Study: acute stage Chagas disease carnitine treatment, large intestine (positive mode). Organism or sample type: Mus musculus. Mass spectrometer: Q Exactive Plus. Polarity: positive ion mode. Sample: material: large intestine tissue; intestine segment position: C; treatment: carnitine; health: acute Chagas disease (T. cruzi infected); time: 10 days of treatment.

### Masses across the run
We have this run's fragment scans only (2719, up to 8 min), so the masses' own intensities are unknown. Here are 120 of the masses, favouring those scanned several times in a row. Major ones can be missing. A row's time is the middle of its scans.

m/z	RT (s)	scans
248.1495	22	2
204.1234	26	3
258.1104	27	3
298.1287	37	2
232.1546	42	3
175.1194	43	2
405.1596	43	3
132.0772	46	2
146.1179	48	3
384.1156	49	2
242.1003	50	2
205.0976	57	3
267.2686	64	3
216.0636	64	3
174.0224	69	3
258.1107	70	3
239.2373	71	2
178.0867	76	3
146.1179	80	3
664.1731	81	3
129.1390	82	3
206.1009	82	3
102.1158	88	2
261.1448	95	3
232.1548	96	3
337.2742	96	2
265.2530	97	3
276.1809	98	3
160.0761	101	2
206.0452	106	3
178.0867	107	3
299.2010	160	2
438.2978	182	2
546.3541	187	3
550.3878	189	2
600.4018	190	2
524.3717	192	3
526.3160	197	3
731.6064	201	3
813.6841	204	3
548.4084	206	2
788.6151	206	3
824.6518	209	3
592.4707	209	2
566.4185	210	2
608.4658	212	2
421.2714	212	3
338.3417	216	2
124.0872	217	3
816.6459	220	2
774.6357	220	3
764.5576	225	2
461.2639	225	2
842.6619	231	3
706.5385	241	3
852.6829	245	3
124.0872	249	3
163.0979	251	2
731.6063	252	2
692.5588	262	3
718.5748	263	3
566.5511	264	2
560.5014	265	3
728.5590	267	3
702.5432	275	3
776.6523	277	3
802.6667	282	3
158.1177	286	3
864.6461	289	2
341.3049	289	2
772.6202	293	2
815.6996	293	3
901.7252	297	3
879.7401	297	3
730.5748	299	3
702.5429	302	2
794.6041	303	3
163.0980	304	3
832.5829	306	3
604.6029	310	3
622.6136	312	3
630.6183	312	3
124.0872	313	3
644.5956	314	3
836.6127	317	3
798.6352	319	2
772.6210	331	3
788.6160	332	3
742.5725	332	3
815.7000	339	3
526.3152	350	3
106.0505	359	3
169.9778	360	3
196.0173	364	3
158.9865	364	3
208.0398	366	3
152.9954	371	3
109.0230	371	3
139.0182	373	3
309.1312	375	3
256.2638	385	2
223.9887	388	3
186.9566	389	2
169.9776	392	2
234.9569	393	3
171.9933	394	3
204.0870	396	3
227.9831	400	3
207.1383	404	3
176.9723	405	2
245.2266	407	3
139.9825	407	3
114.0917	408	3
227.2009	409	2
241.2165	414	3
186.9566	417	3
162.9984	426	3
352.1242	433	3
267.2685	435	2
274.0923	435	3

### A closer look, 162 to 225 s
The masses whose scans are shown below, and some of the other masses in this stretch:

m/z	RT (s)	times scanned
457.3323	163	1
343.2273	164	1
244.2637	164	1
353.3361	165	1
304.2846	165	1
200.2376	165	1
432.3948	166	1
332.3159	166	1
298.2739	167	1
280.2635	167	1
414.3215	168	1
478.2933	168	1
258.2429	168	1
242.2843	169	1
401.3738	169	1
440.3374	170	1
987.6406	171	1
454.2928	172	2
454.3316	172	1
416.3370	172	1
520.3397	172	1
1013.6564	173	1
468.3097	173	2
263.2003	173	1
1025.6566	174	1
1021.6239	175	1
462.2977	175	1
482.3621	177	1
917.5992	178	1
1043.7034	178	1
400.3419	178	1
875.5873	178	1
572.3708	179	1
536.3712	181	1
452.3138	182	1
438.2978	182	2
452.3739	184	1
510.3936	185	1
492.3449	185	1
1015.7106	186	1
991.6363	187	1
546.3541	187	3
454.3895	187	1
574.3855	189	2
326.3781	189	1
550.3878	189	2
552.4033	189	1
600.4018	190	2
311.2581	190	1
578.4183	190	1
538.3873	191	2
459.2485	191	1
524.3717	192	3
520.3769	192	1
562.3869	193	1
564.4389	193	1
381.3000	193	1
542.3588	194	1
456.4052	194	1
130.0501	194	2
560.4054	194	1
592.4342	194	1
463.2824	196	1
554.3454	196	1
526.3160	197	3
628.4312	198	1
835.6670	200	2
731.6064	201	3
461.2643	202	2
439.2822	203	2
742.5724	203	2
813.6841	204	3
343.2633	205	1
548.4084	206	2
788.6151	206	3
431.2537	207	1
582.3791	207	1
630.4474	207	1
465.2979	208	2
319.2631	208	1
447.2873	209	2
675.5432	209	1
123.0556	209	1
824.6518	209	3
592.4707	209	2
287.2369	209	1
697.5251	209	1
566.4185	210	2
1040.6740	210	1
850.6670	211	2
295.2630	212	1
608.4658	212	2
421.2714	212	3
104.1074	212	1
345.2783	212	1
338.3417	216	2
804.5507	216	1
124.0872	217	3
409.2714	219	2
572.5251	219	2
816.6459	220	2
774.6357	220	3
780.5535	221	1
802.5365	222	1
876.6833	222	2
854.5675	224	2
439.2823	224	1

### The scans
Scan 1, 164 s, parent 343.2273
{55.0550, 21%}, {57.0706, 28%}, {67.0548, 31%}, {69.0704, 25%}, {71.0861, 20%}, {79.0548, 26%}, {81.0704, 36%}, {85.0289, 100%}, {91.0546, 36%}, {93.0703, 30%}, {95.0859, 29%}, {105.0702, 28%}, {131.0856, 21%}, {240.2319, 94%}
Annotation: Composition C22H31O3+; not identified further.
Annotated peaks: m/z 131.0856 C10H11+ | m/z 105.0702 C8H9+ | m/z 95.0859 C7H11+ | m/z 93.0703 C7H9+ | m/z 91.0546 C7H7+ | m/z 85.0289 C4H5O2+ | m/z 81.0704 C6H9+ | m/z 79.0548 C6H7+ | m/z 71.0861 C5H11+ | m/z 69.0704 C5H9+ | m/z 67.0548 C5H7+ | m/z 57.0706 C4H9+ | m/z 55.0550 C4H7+

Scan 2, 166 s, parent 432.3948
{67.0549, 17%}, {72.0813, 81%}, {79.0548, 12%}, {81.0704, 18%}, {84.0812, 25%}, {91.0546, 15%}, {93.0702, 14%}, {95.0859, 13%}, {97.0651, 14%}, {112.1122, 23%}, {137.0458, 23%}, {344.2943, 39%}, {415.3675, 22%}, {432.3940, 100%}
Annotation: Likely formula C27H49N3O ([M+H]+, ion C27H50N3O+).
Annotated peaks: m/z 432.3940 precursor | m/z 415.3675 C27H47N2O+ loss of NH3 | m/z 344.2943 C23H38NO+ loss of C4H12N2 | m/z 112.1122 C7H14N+ | m/z 97.0651 C6H9O+ | m/z 95.0859 C7H11+ | m/z 93.0702 C7H9+ | m/z 91.0546 C7H7+ | m/z 84.0812 C5H10N+ | m/z 81.0704 C6H9+ | m/z 79.0548 C6H7+ | m/z 72.0813 C4H10N+ | m/z 67.0549 C5H7+

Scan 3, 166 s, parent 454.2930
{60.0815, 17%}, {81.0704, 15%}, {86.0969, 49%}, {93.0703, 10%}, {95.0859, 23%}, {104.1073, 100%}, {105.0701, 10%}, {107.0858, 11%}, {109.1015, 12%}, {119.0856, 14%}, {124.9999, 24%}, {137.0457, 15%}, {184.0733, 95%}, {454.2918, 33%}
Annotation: Composition C21H45NO7P+; not identified further.
Annotated peaks: m/z 454.2918 precursor | m/z 184.0733 C5H15NO4P+ | m/z 124.9999 C2H6O4P+ | m/z 119.0856 C9H11+ | m/z 109.1015 C8H13+ | m/z 107.0858 C8H11+ | m/z 105.0701 C8H9+ | m/z 104.1073 C5H14NO+ | m/z 95.0859 C7H11+ | m/z 93.0703 C7H9+ | m/z 86.0969 C5H12N+ | m/z 81.0704 C6H9+ | m/z 60.0815 C3H10N+

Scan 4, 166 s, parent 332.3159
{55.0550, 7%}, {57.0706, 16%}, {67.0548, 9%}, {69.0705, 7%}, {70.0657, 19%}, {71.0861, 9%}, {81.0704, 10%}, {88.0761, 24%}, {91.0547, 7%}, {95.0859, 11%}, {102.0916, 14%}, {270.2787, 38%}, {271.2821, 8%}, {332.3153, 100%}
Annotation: Tentative composition C19H42NO3+.
Annotated peaks: m/z 332.3153 precursor | m/z 270.2787 C17H36NO+ loss of C2H6O2 | m/z 95.0859 C7H11+ | m/z 91.0547 C7H7+ | m/z 81.0704 C6H9+ | m/z 71.0861 C5H11+ | m/z 69.0705 C5H9+ | m/z 67.0548 C5H7+ | m/z 57.0706 C4H9+ | m/z 55.0550 C4H7+

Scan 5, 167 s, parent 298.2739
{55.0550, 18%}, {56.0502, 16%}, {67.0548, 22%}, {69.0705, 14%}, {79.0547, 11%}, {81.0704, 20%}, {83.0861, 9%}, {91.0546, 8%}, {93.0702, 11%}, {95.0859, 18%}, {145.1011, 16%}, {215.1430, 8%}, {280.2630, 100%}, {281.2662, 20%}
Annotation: A weak lead: SPB 18:2;O2, C18H35NO2, [M+H]+.
Annotated peaks: m/z 280.2630 C18H34NO+ loss of H2O | m/z 145.1011 C11H13+ | m/z 95.0859 C7H11+ | m/z 93.0702 C7H9+ | m/z 91.0546 C7H7+ | m/z 83.0861 C6H11+ | m/z 81.0704 C6H9+ | m/z 79.0547 C6H7+ | m/z 69.0705 C5H9+ | m/z 67.0548 C5H7+ | m/z 56.0502 C3H6N+ | m/z 55.0550 C4H7+

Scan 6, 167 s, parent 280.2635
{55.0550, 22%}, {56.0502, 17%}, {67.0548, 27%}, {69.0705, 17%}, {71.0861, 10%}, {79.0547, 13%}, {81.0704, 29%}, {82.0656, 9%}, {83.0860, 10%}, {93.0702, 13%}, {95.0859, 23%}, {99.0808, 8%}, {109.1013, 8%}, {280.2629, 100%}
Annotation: Elutes with scan 5, and together they fit one molecule, C18H35NO2, as [M+H]+ there and [M+H-H2O]+ here. The ion is then C18H34NO+.
Annotated peaks: m/z 280.2629 precursor | m/z 109.1013 C8H13+ loss of C10H21NO | m/z 99.0808 C6H11O+ loss of C12H23N | m/z 95.0859 C7H11+ loss of C11H23NO | m/z 93.0702 C7H9+ loss of C11H25NO | m/z 83.0860 C6H11+ loss of C12H23NO | m/z 82.0656 C5H8N+ loss of C13H26O | m/z 81.0704 C6H9+ loss of C12H25NO | m/z 79.0547 C6H7+ | m/z 71.0861 C5H11+ | m/z 69.0705 C5H9+ | m/z 67.0548 C5H7+ | m/z 56.0502 C3H6N+ | m/z 55.0550 C4H7+

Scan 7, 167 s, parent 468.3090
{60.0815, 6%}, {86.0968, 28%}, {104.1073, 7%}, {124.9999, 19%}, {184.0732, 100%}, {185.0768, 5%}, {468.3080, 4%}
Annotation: Level 3: LPC 14:0 | C22H46NO7P | [M+H]+.
Annotated peaks: m/z 468.3080 precursor | m/z 184.0732 C5H15NO4P+ | m/z 124.9999 C2H6O4P+ | m/z 104.1073 C5H14NO+ | m/z 86.0968 C5H12N+ | m/z 60.0815 C3H10N+

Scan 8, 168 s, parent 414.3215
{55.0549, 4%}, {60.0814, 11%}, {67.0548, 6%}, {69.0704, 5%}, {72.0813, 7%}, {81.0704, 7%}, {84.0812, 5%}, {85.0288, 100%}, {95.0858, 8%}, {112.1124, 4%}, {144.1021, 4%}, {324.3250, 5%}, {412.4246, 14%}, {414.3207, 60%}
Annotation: CAR 16:1;O, C23H43NO5, [M+H]+; acylcarnitine by its class-specific fragments.
Annotated peaks: m/z 414.3207 precursor | m/z 144.1021 C7H14NO2+ | m/z 95.0858 C7H11+ | m/z 85.0288 C4H5O2+ | m/z 84.0812 C5H10N+ | m/z 81.0704 C6H9+ | m/z 72.0813 C4H10N+ | m/z 69.0704 C5H9+ | m/z 67.0548 C5H7+ | m/z 60.0814 C3H10N+

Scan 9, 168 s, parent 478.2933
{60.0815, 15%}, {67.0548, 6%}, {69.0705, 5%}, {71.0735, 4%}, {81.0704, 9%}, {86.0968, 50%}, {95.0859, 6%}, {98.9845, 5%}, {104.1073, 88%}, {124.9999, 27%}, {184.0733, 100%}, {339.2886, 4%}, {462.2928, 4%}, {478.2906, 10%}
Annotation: LPC 15:2, C23H44NO7P, [M+H]+; lysophosphatidylcholine by its class-specific fragments. The chain is known only by its carbons and double bonds.
Annotated peaks: m/z 478.2906 precursor | m/z 184.0733 C5H15NO4P+ | m/z 124.9999 C2H6O4P+ | m/z 104.1073 C5H14NO+ | m/z 98.9845 H4O4P+ | m/z 95.0859 C7H11+ | m/z 86.0968 C5H12N+ | m/z 81.0704 C6H9+ | m/z 69.0705 C5H9+ | m/z 67.0548 C5H7+ | m/z 60.0815 C3H10N+

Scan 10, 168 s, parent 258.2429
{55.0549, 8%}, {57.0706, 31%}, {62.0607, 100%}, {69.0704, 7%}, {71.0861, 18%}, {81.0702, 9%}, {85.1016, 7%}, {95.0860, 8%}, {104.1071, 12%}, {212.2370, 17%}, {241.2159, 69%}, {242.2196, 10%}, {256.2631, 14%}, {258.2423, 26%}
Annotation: NAE 13:0, C15H31NO2, [M+H]+; N-acylethanolamine by its class-specific fragments. Branching and the place of the chain on the backbone are not determined.
Annotated peaks: m/z 258.2423 precursor | m/z 241.2159 C15H29O2+ loss of NH3 | m/z 212.2370 C14H30N+ loss of CH2O2 | m/z 95.0860 C7H11+ | m/z 85.1016 C6H13+ loss of C9H19NO2 | m/z 81.0702 C6H9+ | m/z 71.0861 C5H11+ loss of C10H21NO2 | m/z 69.0704 C5H9+ loss of C10H23NO2 | m/z 62.0607 C2H8NO+ loss of C13H24O | m/z 57.0706 C4H9+ | m/z 55.0549 C4H7+

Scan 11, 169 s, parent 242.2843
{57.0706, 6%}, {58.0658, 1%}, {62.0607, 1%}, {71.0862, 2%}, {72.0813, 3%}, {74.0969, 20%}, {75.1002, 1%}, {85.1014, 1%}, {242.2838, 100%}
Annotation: Composition C16H36N+; not identified further. Class: Organonitrogen compounds.
Annotated peaks: m/z 242.2838 precursor | m/z 85.1014 C6H13+ loss of C10H23N | m/z 74.0969 C4H12N+ loss of C12H24 | m/z 72.0813 C4H10N+ loss of C12H26 | m/z 71.0862 C5H11+ loss of C11H25N | m/z 58.0658 C3H8N+ loss of C13H28 | m/z 57.0706 C4H9+ loss of C12H27N
Ranked candidates: 0.46 dodecyl-ethyl-dimethylazanium, CCCCCCCCCCCC[N+](C)(C)CC as [M]+ | 0.07 N,N-diethyldodecan-1-amine, CCCCCCCCCCCCN(CC)CC as [M+H]+ | 0.47 none of these

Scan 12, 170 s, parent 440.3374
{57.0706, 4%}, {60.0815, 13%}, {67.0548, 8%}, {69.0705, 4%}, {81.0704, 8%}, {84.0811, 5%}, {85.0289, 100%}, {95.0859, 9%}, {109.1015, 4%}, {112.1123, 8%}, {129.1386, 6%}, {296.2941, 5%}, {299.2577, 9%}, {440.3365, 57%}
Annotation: acylcarnitine; CAR 18:2;O; C25H45NO5; [M+H]+.
Annotated peaks: m/z 440.3365 precursor | m/z 299.2577 C18H35O3+ loss of C7H11NO2 | m/z 112.1123 C7H14N+ | m/z 109.1015 C8H13+ | m/z 95.0859 C7H11+ | m/z 85.0289 C4H5O2+ | m/z 84.0811 C5H10N+ | m/z 81.0704 C6H9+ | m/z 69.0705 C5H9+ | m/z 67.0548 C5H7+ | m/z 60.0815 C3H10N+

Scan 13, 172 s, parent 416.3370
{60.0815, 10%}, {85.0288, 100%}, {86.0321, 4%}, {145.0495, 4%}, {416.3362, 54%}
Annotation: Lipid: CAR 16:0;O (C23H45NO5, [M+H]+).
Annotated peaks: m/z 416.3362 precursor | m/z 85.0288 C4H5O2+ | m/z 60.0815 C3H10N+

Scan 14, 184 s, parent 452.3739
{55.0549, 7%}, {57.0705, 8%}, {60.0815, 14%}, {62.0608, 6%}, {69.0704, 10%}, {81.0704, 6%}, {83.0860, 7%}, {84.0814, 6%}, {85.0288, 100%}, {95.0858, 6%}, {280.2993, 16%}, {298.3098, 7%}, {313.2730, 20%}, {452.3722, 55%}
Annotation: Composition C27H50NO4+; not identified further.
Annotated peaks: m/z 452.3722 precursor | m/z 95.0858 C7H11+ | m/z 85.0288 C4H5O2+ | m/z 84.0814 C5H10N+ | m/z 83.0860 C6H11+ | m/z 81.0704 C6H9+ | m/z 69.0704 C5H9+ | m/z 62.0608 C2H8NO+ | m/z 60.0815 C3H10N+ | m/z 57.0705 C4H9+ | m/z 55.0549 C4H7+

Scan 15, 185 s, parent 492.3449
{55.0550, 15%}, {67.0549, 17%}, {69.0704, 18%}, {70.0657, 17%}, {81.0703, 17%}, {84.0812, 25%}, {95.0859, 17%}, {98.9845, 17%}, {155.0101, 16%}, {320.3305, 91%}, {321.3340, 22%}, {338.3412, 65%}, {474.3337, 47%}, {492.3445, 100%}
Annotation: Composition C25H51NO6P+; not identified further.
Annotated peaks: m/z 492.3445 precursor | m/z 474.3337 C25H49NO5P+ loss of H2O | m/z 338.3412 C22H44NO+ loss of C3H7O5P | m/z 320.3305 C22H42N+ loss of C3H9O6P | m/z 155.0101 C3H8O5P+ | m/z 98.9845 H4O4P+ | m/z 95.0859 C7H11+ | m/z 84.0812 C5H10N+ | m/z 81.0703 C6H9+ | m/z 70.0657 C4H8N+ | m/z 69.0704 C5H9+ | m/z 67.0549 C5H7+ | m/z 55.0550 C4H7+

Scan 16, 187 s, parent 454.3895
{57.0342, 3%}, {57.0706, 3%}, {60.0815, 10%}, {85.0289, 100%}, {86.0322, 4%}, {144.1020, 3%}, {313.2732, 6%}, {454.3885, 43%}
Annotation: Level 3: CAR 20:1 | C27H51NO4 | [M+H]+. The chain is known only by its carbons and double bonds.
Annotated peaks: m/z 454.3885 precursor | m/z 313.2732 C19H37O3+ loss of C8H15NO | m/z 85.0289 C4H5O2+ | m/z 60.0815 C3H10N+

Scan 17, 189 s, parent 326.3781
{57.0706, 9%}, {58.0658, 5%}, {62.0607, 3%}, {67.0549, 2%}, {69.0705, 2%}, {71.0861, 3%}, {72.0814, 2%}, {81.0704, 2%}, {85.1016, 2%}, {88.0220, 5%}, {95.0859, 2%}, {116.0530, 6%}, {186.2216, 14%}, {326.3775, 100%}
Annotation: Composition C22H48N+; not identified further. Class: Organonitrogen compounds.
Annotated peaks: m/z 326.3775 precursor | m/z 186.2216 C12H28N+ loss of C10H20 | m/z 85.1016 C6H13+ | m/z 72.0814 C4H10N+ | m/z 71.0861 C5H11+ | m/z 69.0705 C5H9+ | m/z 58.0658 C3H8N+ | m/z 57.0706 C4H9+

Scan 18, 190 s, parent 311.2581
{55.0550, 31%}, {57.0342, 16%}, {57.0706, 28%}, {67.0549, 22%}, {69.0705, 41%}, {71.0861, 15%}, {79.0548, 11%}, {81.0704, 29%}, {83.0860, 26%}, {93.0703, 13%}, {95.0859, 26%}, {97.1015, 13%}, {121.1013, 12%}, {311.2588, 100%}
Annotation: Composition C19H35O3+; not identified further.
Annotated peaks: m/z 311.2588 precursor | m/z 121.1013 C9H13+ loss of C10H22O3 | m/z 97.1015 C7H13+ | m/z 95.0859 C7H11+ | m/z 93.0703 C7H9+ | m/z 83.0860 C6H11+ | m/z 81.0704 C6H9+ | m/z 79.0548 C6H7+ | m/z 71.0861 C5H11+ | m/z 69.0705 C5H9+ | m/z 67.0549 C5H7+ | m/z 57.0706 C4H9+ | m/z 57.0342 C3H5O+ | m/z 55.0550 C4H7+

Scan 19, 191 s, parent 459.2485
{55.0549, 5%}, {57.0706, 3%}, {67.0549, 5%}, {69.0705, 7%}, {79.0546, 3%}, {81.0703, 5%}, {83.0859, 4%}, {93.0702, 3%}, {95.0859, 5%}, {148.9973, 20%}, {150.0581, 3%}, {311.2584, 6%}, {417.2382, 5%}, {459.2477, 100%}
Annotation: Likely formula C21H41O7P ([M+Na]+, ion C21H41NaO7P+).
Annotated peaks: m/z 459.2477 precursor | m/z 417.2382 C19H39NaO6P+ loss of C2H2O | m/z 311.2584 C19H35O3+ loss of C2H6NaO4P | m/z 148.9973 C2H7NaO4P+ | m/z 95.0859 C7H11+ | m/z 93.0702 C7H9+ | m/z 83.0859 C6H11+ | m/z 81.0703 C6H9+ | m/z 79.0546 C6H7+ | m/z 69.0705 C5H9+ | m/z 67.0549 C5H7+ | m/z 57.0706 C4H9+ | m/z 55.0549 C4H7+
Ranked candidates for C21H41O7P [M+Na]+: 0.19 CCCCCCC=CCCCCCCCC(=O)OCC(O)COP(=O)(O)OCC (in silico) | 0.81 none of these

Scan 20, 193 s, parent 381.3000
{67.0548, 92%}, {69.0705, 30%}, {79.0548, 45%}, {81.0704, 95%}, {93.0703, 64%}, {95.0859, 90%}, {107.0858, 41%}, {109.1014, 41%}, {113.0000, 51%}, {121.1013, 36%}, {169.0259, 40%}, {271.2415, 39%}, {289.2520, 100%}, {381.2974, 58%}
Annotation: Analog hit: MG 18:3 | [M+H]+ | delta +28.0313 | +C2H4. Ion C23H41O4+, neutral C23H40O4. Most simply C2H4 more (chain two carbons longer, or two methyls), position undetermined. The link is tentative.
Annotated peaks: m/z 381.2974 precursor | m/z 289.2520 C20H33O+ loss of C3H8O3 | m/z 271.2415 C20H31+ | m/z 121.1013 C9H13+ | m/z 109.1014 C8H13+ | m/z 107.0858 C8H11+ | m/z 95.0859 C7H11+ | m/z 93.0703 C7H9+ | m/z 81.0704 C6H9+ | m/z 79.0548 C6H7+ | m/z 69.0705 C5H9+ | m/z 67.0548 C5H7+

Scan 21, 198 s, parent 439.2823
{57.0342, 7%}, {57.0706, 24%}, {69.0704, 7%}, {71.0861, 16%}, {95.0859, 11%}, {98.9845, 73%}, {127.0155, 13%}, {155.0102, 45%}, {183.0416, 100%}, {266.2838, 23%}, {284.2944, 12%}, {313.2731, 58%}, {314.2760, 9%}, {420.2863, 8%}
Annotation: Likely formula C21H43O7P ([M+H]+, ion C21H44O7P+).
Annotated peaks: m/z 313.2731 C19H37O3+ loss of C2H7O4P | m/z 183.0416 C5H12O5P+ | m/z 155.0102 C3H8O5P+ | m/z 127.0155 C2H8O4P+ | m/z 98.9845 H4O4P+ | m/z 95.0859 C7H11+ | m/z 71.0861 C5H11+ | m/z 69.0704 C5H9+ | m/z 57.0706 C4H9+ | m/z 57.0342 C3H5O+
Ranked candidates for C21H43O7P [M+H]+: 0.44 CCCCCCCCCCCCCCCC(=O)OCC(O)COP(=O)(O)OCC | 0.16 CCCCCCCCCCCCCCCC(=O)OCC(O)COP(=O)(OC)OC | 0.40 none of these

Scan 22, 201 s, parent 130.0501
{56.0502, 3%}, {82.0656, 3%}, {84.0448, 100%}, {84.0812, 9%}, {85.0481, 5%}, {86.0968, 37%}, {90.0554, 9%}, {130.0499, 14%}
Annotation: Composition C5H8NO3+; not identified further. May be an in-source fragment.
Annotated peaks: m/z 130.0499 precursor | m/z 84.0448 C4H6NO+ loss of CH2O2

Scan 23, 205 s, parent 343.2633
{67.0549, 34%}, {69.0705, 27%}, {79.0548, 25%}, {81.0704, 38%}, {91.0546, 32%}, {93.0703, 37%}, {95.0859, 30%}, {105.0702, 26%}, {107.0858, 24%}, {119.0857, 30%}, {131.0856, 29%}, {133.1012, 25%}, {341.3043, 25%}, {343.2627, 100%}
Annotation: Ranked ion formulas (unconfirmed): C23H35O2+, score 0.89. Assuming C23H35O2+: peaks explained: 133.1012 C10H13+, 131.0856 C10H11+, 119.0857 C9H11+, 107.0858 C8H11+, 105.0702 C8H9+, 95.0859 C7H11+, 93.0703 C7H9+, 91.0546 C7H7+, 81.0704 C6H9+, 79.0548 C6H7+, 69.0705 C5H9+, 67.0549 C5H7+.

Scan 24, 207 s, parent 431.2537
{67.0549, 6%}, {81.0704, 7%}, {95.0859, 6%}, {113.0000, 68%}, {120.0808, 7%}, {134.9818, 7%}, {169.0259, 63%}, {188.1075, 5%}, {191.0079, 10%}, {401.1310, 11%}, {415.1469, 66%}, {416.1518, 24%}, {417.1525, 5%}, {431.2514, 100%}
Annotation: Small ions: 120.0808 C8H10N+, 95.0859 C7H11+, 81.0704 C6H9+, 67.0549 C5H7+.

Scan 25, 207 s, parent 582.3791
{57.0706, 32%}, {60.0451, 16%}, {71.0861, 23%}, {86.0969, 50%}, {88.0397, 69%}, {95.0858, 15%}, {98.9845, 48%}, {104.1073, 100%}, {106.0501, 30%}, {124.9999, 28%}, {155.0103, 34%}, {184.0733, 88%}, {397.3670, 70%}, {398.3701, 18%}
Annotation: A weak lead: LPS 22:0, C28H56NO9P, [M+H]+.
Annotated peaks: m/z 397.3670 C25H49O3+ loss of C3H8NO6P | m/z 184.0733 C5H15NO4P+ | m/z 155.0103 C3H8O5P+ | m/z 124.9999 C2H6O4P+ | m/z 106.0501 C3H8NO3+ | m/z 104.1073 C5H14NO+ | m/z 98.9845 H4O4P+ | m/z 95.0858 C7H11+ | m/z 88.0397 C3H6NO2+ | m/z 86.0969 C5H12N+ | m/z 71.0861 C5H11+ | m/z 60.0451 C2H6NO+ | m/z 57.0706 C4H9+

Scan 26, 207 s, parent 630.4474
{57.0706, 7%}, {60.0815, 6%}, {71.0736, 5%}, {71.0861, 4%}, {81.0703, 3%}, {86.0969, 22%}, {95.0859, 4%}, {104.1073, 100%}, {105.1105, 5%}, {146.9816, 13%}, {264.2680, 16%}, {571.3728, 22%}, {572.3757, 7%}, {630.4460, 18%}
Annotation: A weak lead: LPC 24:0, C32H66NO7P, [M+Na]+.
Annotated peaks: m/z 630.4460 precursor | m/z 571.3728 C29H57NaO7P+ loss of C3H9N | m/z 264.2680 C16H35NNa+ | m/z 146.9816 C2H5NaO4P+ | m/z 104.1073 C5H14NO+ | m/z 86.0969 C5H12N+ | m/z 60.0815 C3H10N+ | m/z 57.0706 C4H9+

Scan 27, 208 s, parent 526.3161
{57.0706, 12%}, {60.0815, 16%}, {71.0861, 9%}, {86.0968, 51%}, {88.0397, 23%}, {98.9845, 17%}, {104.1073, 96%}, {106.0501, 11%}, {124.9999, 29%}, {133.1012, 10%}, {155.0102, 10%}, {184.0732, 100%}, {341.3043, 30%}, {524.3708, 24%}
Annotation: A weak lead: LPS 18:0, C24H48NO9P, [M+H]+.
Annotated peaks: m/z 184.0732 C5H15NO4P+ | m/z 155.0102 C3H8O5P+ | m/z 133.1012 C10H13+ | m/z 124.9999 C2H6O4P+ | m/z 106.0501 C3H8NO3+ | m/z 104.1073 C5H14NO+ | m/z 98.9845 H4O4P+ | m/z 88.0397 C3H6NO2+ | m/z 86.0968 C5H12N+ | m/z 71.0861 C5H11+ | m/z 60.0815 C3H10N+ | m/z 57.0706 C4H9+

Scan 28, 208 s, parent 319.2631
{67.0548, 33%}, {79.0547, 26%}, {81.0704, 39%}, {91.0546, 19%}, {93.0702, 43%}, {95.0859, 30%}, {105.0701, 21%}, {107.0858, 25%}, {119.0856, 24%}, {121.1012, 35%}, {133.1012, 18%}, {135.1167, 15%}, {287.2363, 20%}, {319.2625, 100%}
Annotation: A weak lead: FA 20:3;O methyl ester, C21H36O3, [M+H-H2O]+.
Annotated peaks: m/z 319.2625 precursor | m/z 135.1167 C10H15+ loss of C11H20O2 | m/z 133.1012 C10H13+ loss of C11H22O2 | m/z 121.1012 C9H13+ loss of C12H22O2 | m/z 119.0856 C9H11+ | m/z 107.0858 C8H11+ | m/z 105.0701 C8H9+ | m/z 95.0859 C7H11+ | m/z 93.0702 C7H9+ | m/z 91.0546 C7H7+ | m/z 81.0704 C6H9+ | m/z 79.0547 C6H7+ | m/z 67.0548 C5H7+

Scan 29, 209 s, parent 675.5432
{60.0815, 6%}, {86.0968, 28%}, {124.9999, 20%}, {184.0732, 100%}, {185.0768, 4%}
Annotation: Lipid: SM 32:1;O2 (C37H75N2O6P, [M+H]+). Sum composition; the individual chains are not resolved.
Annotated peaks: m/z 184.0732 C5H15NO4P+ | m/z 124.9999 C2H6O4P+ | m/z 86.0968 C5H12N+ | m/z 60.0815 C3H10N+

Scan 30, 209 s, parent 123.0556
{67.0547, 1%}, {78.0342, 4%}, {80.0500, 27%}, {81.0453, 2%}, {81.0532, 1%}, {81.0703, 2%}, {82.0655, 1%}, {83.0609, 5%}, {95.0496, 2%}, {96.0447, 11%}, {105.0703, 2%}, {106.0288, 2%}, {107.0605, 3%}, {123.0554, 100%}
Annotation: [M+H]+ of C6H6N2O; probably Nicotinamide, NC(=O)c1cccnc1 or a near isomer.
Annotated peaks: m/z 123.0554 precursor | m/z 106.0288 C6H4NO+ loss of NH3 | m/z 96.0447 C5H6NO+ loss of HCN | m/z 81.0453 C4H5N2+ loss of C2H2O | m/z 80.0500 C5H6N+ loss of HNCO | m/z 78.0342 C5H4N+ loss of CH3NO | m/z 67.0547 C5H7+ loss of CN2O
Ranked candidates for C6H6N2O [M+H]+: 0.47 Nicotinamide, NC(=O)c1cccnc1 | 0.53 none of these

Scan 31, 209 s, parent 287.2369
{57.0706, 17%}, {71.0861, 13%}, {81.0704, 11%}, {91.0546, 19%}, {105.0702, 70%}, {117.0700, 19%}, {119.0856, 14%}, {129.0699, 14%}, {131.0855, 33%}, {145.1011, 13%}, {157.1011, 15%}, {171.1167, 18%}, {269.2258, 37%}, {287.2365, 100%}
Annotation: Likely formula C20H32O2 ([M+H-H2O]+, ion C20H31O+).
Annotated peaks: m/z 287.2365 precursor | m/z 171.1167 C13H15+ loss of C7H16O | m/z 157.1011 C12H13+ loss of C8H18O | m/z 145.1011 C11H13+ loss of C9H18O | m/z 131.0855 C10H11+ loss of C10H20O | m/z 129.0699 C10H9+ loss of C10H22O | m/z 119.0856 C9H11+ loss of C11H20O | m/z 117.0700 C9H9+ loss of C11H22O | m/z 105.0702 C8H9+ loss of C12H22O | m/z 91.0546 C7H7+ loss of C13H24O | m/z 81.0704 C6H9+ | m/z 71.0861 C5H11+ | m/z 57.0706 C4H9+

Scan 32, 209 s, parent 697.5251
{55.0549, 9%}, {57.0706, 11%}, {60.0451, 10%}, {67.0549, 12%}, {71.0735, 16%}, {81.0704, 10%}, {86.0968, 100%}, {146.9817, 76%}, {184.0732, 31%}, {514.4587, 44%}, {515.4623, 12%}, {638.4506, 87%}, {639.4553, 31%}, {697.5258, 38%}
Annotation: Elutes with scan 29, and together they fit one molecule, C37H75N2O6P, as [M+H]+ there and [M+Na]+ here. That would make the ion C37H75N2NaO6P+.
Annotated peaks: m/z 697.5258 precursor | m/z 514.4587 C32H61NNaO2+ loss of C5H14NO4P | m/z 146.9817 C2H5NaO4P+ | m/z 86.0968 C5H12N+ | m/z 81.0704 C6H9+ | m/z 67.0549 C5H7+ | m/z 60.0451 C2H6NO+ | m/z 57.0706 C4H9+ | m/z 55.0549 C4H7+

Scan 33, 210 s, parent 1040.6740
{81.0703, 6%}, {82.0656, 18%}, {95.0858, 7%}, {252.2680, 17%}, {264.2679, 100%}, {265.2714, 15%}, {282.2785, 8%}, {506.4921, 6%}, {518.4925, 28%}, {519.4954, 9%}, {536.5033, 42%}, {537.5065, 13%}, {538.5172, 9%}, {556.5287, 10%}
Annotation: Likely formula C52H97NO19 ([M+H]+, ion C52H98NO19+).

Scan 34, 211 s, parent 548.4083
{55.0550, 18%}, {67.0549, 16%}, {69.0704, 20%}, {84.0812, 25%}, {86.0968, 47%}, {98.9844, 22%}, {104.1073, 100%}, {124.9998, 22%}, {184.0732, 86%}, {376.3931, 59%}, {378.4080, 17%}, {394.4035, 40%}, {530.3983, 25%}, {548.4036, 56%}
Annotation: Neutral losses: H2O to 530.3983. Small ions: 104.1073 C5H14NO+, 86.0968 C5H12N+, 84.0812 C5H10N+, 69.0704 C5H9+, 67.0549 C5H7+, 55.0550 C4H7+. Commonly read as 104.1073 (choline), 84.0812 (lysine or pipecolate immonium), though other structures fit.

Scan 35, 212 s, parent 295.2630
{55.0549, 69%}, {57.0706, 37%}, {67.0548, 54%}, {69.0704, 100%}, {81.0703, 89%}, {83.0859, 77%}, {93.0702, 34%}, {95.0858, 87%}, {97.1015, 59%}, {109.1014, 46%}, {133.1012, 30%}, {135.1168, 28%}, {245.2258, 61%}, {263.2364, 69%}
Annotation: A weak lead: FA 18:1;O methyl ester, C19H36O3, [M+H-H2O]+.
Annotated peaks: m/z 135.1168 C10H15+ loss of C9H20O2 | m/z 133.1012 C10H13+ | m/z 109.1014 C8H13+ loss of C11H22O2 | m/z 97.1015 C7H13+ loss of C12H22O2 | m/z 95.0858 C7H11+ | m/z 93.0702 C7H9+ | m/z 83.0859 C6H11+ | m/z 81.0703 C6H9+ | m/z 69.0704 C5H9+ | m/z 67.0548 C5H7+ | m/z 57.0706 C4H9+ | m/z 55.0549 C4H7+

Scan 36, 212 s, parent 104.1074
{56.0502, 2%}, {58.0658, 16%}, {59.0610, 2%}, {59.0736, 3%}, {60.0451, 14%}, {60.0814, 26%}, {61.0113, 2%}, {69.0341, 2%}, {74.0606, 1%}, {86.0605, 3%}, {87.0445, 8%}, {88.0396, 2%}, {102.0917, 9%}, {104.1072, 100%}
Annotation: Tentative composition C5H14NO+. May be an in-source fragment.
Annotated peaks: m/z 104.1072 precursor | m/z 74.0606 C3H8NO+ loss of C2H6 | m/z 60.0814 C3H10N+ loss of C2H4O | m/z 60.0451 C2H6NO+ loss of C3H8 | m/z 58.0658 C3H8N+ loss of C2H6O | m/z 56.0502 C3H6N+

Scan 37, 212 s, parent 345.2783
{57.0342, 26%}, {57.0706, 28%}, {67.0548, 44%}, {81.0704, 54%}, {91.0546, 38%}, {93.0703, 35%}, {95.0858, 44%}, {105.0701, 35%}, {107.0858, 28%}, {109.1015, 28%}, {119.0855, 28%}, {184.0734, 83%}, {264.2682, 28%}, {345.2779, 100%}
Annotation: Small ions: 119.0855 C9H11+, 109.1015 C8H13+, 107.0858 C8H11+, 105.0701 C8H9+, 95.0858 C7H11+, 93.0703 C7H9+, 91.0546 C7H7+, 81.0704 C6H9+, 67.0548 C5H7+, 57.0706 C4H9+, 57.0342 C3H5O+. Commonly read as 91.0546 (benzyl or tropylium), though other structures fit.

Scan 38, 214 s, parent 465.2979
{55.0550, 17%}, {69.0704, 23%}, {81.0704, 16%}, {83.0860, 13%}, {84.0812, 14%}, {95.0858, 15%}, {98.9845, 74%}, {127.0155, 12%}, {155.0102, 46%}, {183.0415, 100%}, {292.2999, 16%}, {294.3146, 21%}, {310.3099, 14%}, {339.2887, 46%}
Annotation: Small ions: 95.0858 C7H11+, 84.0812 C5H10N+, 83.0860 C6H11+, 81.0704 C6H9+, 69.0704 C5H9+, 55.0550 C4H7+.

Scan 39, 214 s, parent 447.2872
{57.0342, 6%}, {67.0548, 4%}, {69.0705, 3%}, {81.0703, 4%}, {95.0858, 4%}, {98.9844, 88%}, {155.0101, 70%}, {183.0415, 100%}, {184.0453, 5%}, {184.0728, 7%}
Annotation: Tentative composition C23H44O6P+. This ion alone may not settle the call.
Annotated peaks: m/z 183.0415 C5H12O5P+ | m/z 155.0101 C3H8O5P+ | m/z 98.9844 H4O4P+ | m/z 57.0342 C3H5O+

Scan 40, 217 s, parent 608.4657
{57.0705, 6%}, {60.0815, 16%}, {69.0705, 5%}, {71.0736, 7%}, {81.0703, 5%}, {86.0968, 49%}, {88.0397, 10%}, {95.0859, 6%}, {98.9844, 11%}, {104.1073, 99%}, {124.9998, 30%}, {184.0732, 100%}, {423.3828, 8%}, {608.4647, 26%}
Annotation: Comes out with scan 26, and the two masses fit one molecule, C32H66NO7P, as [M+Na]+ there and [M+H]+ here. Level 3: LPC 24:0 | C32H66NO7P | [M+H]+.
Annotated peaks: m/z 608.4647 precursor | m/z 423.3828 C27H51O3+ | m/z 184.0732 C5H15NO4P+ | m/z 124.9998 C2H6O4P+ | m/z 104.1073 C5H14NO+ | m/z 98.9844 H4O4P+ | m/z 95.0859 C7H11+ | m/z 88.0397 C3H6NO2+ | m/z 86.0968 C5H12N+ | m/z 81.0703 C6H9+ | m/z 69.0705 C5H9+ | m/z 60.0815 C3H10N+ | m/z 57.0705 C4H9+

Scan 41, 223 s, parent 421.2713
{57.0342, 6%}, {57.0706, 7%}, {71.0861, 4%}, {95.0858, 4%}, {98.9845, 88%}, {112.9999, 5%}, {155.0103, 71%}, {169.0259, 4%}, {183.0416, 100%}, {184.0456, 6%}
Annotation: Tentative composition C21H42O6P+.
Annotated peaks: m/z 183.0416 C5H12O5P+ | m/z 169.0259 C4H10O5P+ | m/z 155.0103 C3H8O5P+ | m/z 112.9999 CH6O4P+ | m/z 98.9845 H4O4P+ | m/z 95.0858 C7H11+ | m/z 71.0861 C5H11+ | m/z 57.0706 C4H9+ | m/z 57.0342 C3H5O+

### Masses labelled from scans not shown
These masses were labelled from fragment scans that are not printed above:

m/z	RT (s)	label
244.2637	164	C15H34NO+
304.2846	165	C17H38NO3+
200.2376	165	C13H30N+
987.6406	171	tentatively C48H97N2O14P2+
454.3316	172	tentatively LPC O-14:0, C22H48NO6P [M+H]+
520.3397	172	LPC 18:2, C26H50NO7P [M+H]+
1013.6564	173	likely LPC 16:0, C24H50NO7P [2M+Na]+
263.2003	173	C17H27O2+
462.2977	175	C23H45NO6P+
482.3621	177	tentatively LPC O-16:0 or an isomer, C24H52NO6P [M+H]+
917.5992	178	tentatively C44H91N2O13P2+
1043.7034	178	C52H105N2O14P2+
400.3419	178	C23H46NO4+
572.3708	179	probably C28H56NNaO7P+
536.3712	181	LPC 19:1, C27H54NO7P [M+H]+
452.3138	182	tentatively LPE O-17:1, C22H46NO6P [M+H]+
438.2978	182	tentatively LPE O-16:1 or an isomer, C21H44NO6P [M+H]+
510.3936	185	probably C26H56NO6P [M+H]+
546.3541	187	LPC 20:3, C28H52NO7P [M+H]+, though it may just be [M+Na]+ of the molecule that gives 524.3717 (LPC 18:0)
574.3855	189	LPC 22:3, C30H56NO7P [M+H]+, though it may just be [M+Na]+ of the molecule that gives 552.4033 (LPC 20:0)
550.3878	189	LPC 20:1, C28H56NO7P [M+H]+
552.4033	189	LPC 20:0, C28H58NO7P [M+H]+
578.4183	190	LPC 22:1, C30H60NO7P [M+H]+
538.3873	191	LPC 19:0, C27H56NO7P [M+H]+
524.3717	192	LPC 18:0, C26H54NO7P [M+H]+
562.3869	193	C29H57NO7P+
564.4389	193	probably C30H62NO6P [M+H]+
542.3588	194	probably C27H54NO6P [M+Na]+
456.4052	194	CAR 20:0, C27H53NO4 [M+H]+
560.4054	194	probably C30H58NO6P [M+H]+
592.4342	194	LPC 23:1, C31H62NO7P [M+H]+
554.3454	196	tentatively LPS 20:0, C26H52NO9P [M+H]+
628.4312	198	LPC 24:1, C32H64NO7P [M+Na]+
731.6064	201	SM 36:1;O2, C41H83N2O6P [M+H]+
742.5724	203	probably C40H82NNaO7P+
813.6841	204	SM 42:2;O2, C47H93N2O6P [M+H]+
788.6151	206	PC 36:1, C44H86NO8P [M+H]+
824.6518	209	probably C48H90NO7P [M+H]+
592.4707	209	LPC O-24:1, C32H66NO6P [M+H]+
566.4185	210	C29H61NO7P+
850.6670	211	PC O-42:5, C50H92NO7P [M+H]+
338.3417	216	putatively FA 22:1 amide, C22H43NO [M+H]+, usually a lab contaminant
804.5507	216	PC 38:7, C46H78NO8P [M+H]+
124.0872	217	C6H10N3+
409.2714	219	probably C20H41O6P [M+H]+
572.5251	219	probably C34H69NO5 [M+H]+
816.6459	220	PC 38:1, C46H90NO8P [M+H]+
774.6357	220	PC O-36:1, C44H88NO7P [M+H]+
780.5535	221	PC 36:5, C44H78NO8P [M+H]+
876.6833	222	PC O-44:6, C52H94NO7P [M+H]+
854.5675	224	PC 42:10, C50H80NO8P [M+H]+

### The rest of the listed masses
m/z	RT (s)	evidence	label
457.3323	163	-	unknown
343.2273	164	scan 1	C22H31O3+
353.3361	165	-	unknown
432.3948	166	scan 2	probably C27H49N3O [M+H]+
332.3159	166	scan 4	tentatively C19H42NO3+
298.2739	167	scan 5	tentatively SPB 18:2;O2, C18H35NO2 [M+H]+
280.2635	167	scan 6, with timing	probably [M+H-H2O]+ of the molecule that gives 298.2739 (tentatively SPB 18:2;O2)
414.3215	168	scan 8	CAR 16:1;O, C23H43NO5 [M+H]+
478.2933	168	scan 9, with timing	LPC 15:2, C23H44NO7P [M+H]+, though it may just be [M+K]+ of the molecule that gives 440.3374 (CAR 18:2;O)
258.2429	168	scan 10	NAE 13:0, C15H31NO2 [M+H]+
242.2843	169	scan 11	C16H36N+
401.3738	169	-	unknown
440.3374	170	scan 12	CAR 18:2;O, C25H45NO5 [M+H]+
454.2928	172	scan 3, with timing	C21H45NO7P+, though it may just be [M+K]+ of the molecule that gives 416.3370 (CAR 16:0;O)
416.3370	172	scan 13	CAR 16:0;O, C23H45NO5 [M+H]+
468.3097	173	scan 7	LPC 14:0, C22H46NO7P [M+H]+
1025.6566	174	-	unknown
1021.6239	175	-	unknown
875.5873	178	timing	probably [2M+H]+ of the molecule that gives 438.2978 (tentatively LPE O-16:1 or an isomer)
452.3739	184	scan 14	C27H50NO4+
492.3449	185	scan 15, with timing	C25H51NO6P+, though it may just be [M+K]+ of the molecule that gives 454.3895 (CAR 20:1)
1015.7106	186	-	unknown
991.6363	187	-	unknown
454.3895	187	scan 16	CAR 20:1, C27H51NO4 [M+H]+
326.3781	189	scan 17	C22H48N+
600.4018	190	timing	probably [M+Na]+ of the molecule that gives 578.4183 (LPC 22:1)
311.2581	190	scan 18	C19H35O3+
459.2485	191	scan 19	probably C21H41O7P [M+Na]+
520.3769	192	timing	probably [M+H]+ of the molecule that gives 542.3588 (C27H54NO6P)
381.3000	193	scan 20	probably C23H40O4 [M+H]+
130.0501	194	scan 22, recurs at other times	C5H8NO3+ (perhaps background, or a peak's tail)
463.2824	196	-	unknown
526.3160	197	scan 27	tentatively LPS 18:0, C24H48NO9P [M+H]+
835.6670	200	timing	probably [M+Na]+ of the molecule that gives 813.6841 (SM 42:2;O2)
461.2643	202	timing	probably [M+Na]+ of the molecule that gives 439.2822 (C21H43O7P)
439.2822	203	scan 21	probably C21H43O7P [M+H]+
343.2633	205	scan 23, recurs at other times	unknown (perhaps background, or a peak's tail)
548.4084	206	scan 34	unknown
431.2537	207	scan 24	unknown
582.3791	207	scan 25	tentatively LPS 22:0, C28H56NO9P [M+H]+
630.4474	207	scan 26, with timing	probably [M+Na]+ of the molecule that gives 608.4658 (LPC 24:0)
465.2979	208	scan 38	unknown
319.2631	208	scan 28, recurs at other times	tentatively FA 20:3;O methyl ester, C21H36O3 [M+H-H2O]+ (perhaps background, or a peak's tail)
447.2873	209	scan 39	tentatively C23H44O6P+
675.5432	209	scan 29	SM 32:1;O2, C37H75N2O6P [M+H]+
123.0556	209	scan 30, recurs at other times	likely Nicotinamide or an isomer, C6H6N2O [M+H]+ (perhaps background, or a peak's tail)
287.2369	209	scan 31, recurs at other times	probably C20H32O2 [M+H-H2O]+ (perhaps background, or a peak's tail)
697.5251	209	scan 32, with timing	probably [M+Na]+ of the molecule that gives 675.5432 (SM 32:1;O2)
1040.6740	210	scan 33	probably C52H97NO19 [M+H]+
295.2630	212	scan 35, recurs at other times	tentatively FA 18:1;O methyl ester, C19H36O3 [M+H-H2O]+ (perhaps background, or a peak's tail)
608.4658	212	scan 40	LPC 24:0, C32H66NO7P [M+H]+
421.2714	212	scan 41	tentatively C21H42O6P+
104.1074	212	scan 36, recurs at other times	tentatively C5H14NO+ (perhaps background, or a peak's tail)
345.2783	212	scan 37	unknown
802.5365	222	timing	probably [M+Na]+ of the molecule that gives 780.5535 (PC 36:5)
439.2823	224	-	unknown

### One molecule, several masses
- At 167 s, 2 masses probably come from one molecule, tentatively SPB 18:2;O2 (C18H35NO2): 298.2739 [M+H]+ and 280.2635 [M+H-H2O]+.
- At 182 s, 2 masses probably come from one molecule, tentatively LPE O-16:1 or an isomer (C21H44NO6P): 438.2978 [M+H]+ and 875.5873 [2M+H]+.
- At 190 s, 2 masses probably come from one molecule, LPC 22:1 (C30H60NO7P): 578.4183 [M+H]+ and 600.4018 [M+Na]+.
- At 194 s, 2 masses probably come from one molecule, C27H54NO6P: 542.3588 [M+Na]+ and 520.3769 [M+H]+.
- At 203 s, 2 masses probably come from one molecule, C21H43O7P: 439.2822 [M+H]+ and 461.2643 [M+Na]+.
- At 204 s, 2 masses probably come from one molecule, SM 42:2;O2 (C47H93N2O6P): 813.6841 [M+H]+ and 835.6670 [M+Na]+.
- At 209 s, 2 masses probably come from one molecule, SM 32:1;O2 (C37H75N2O6P): 675.5432 [M+H]+ and 697.5251 [M+Na]+.
- At 212 s, 2 masses probably come from one molecule, LPC 24:0 (C32H66NO7P): 608.4658 [M+H]+ and 630.4474 [M+Na]+.
- At 221 s, 2 masses probably come from one molecule, PC 36:5 (C44H78NO8P): 780.5535 [M+H]+ and 802.5365 [M+Na]+.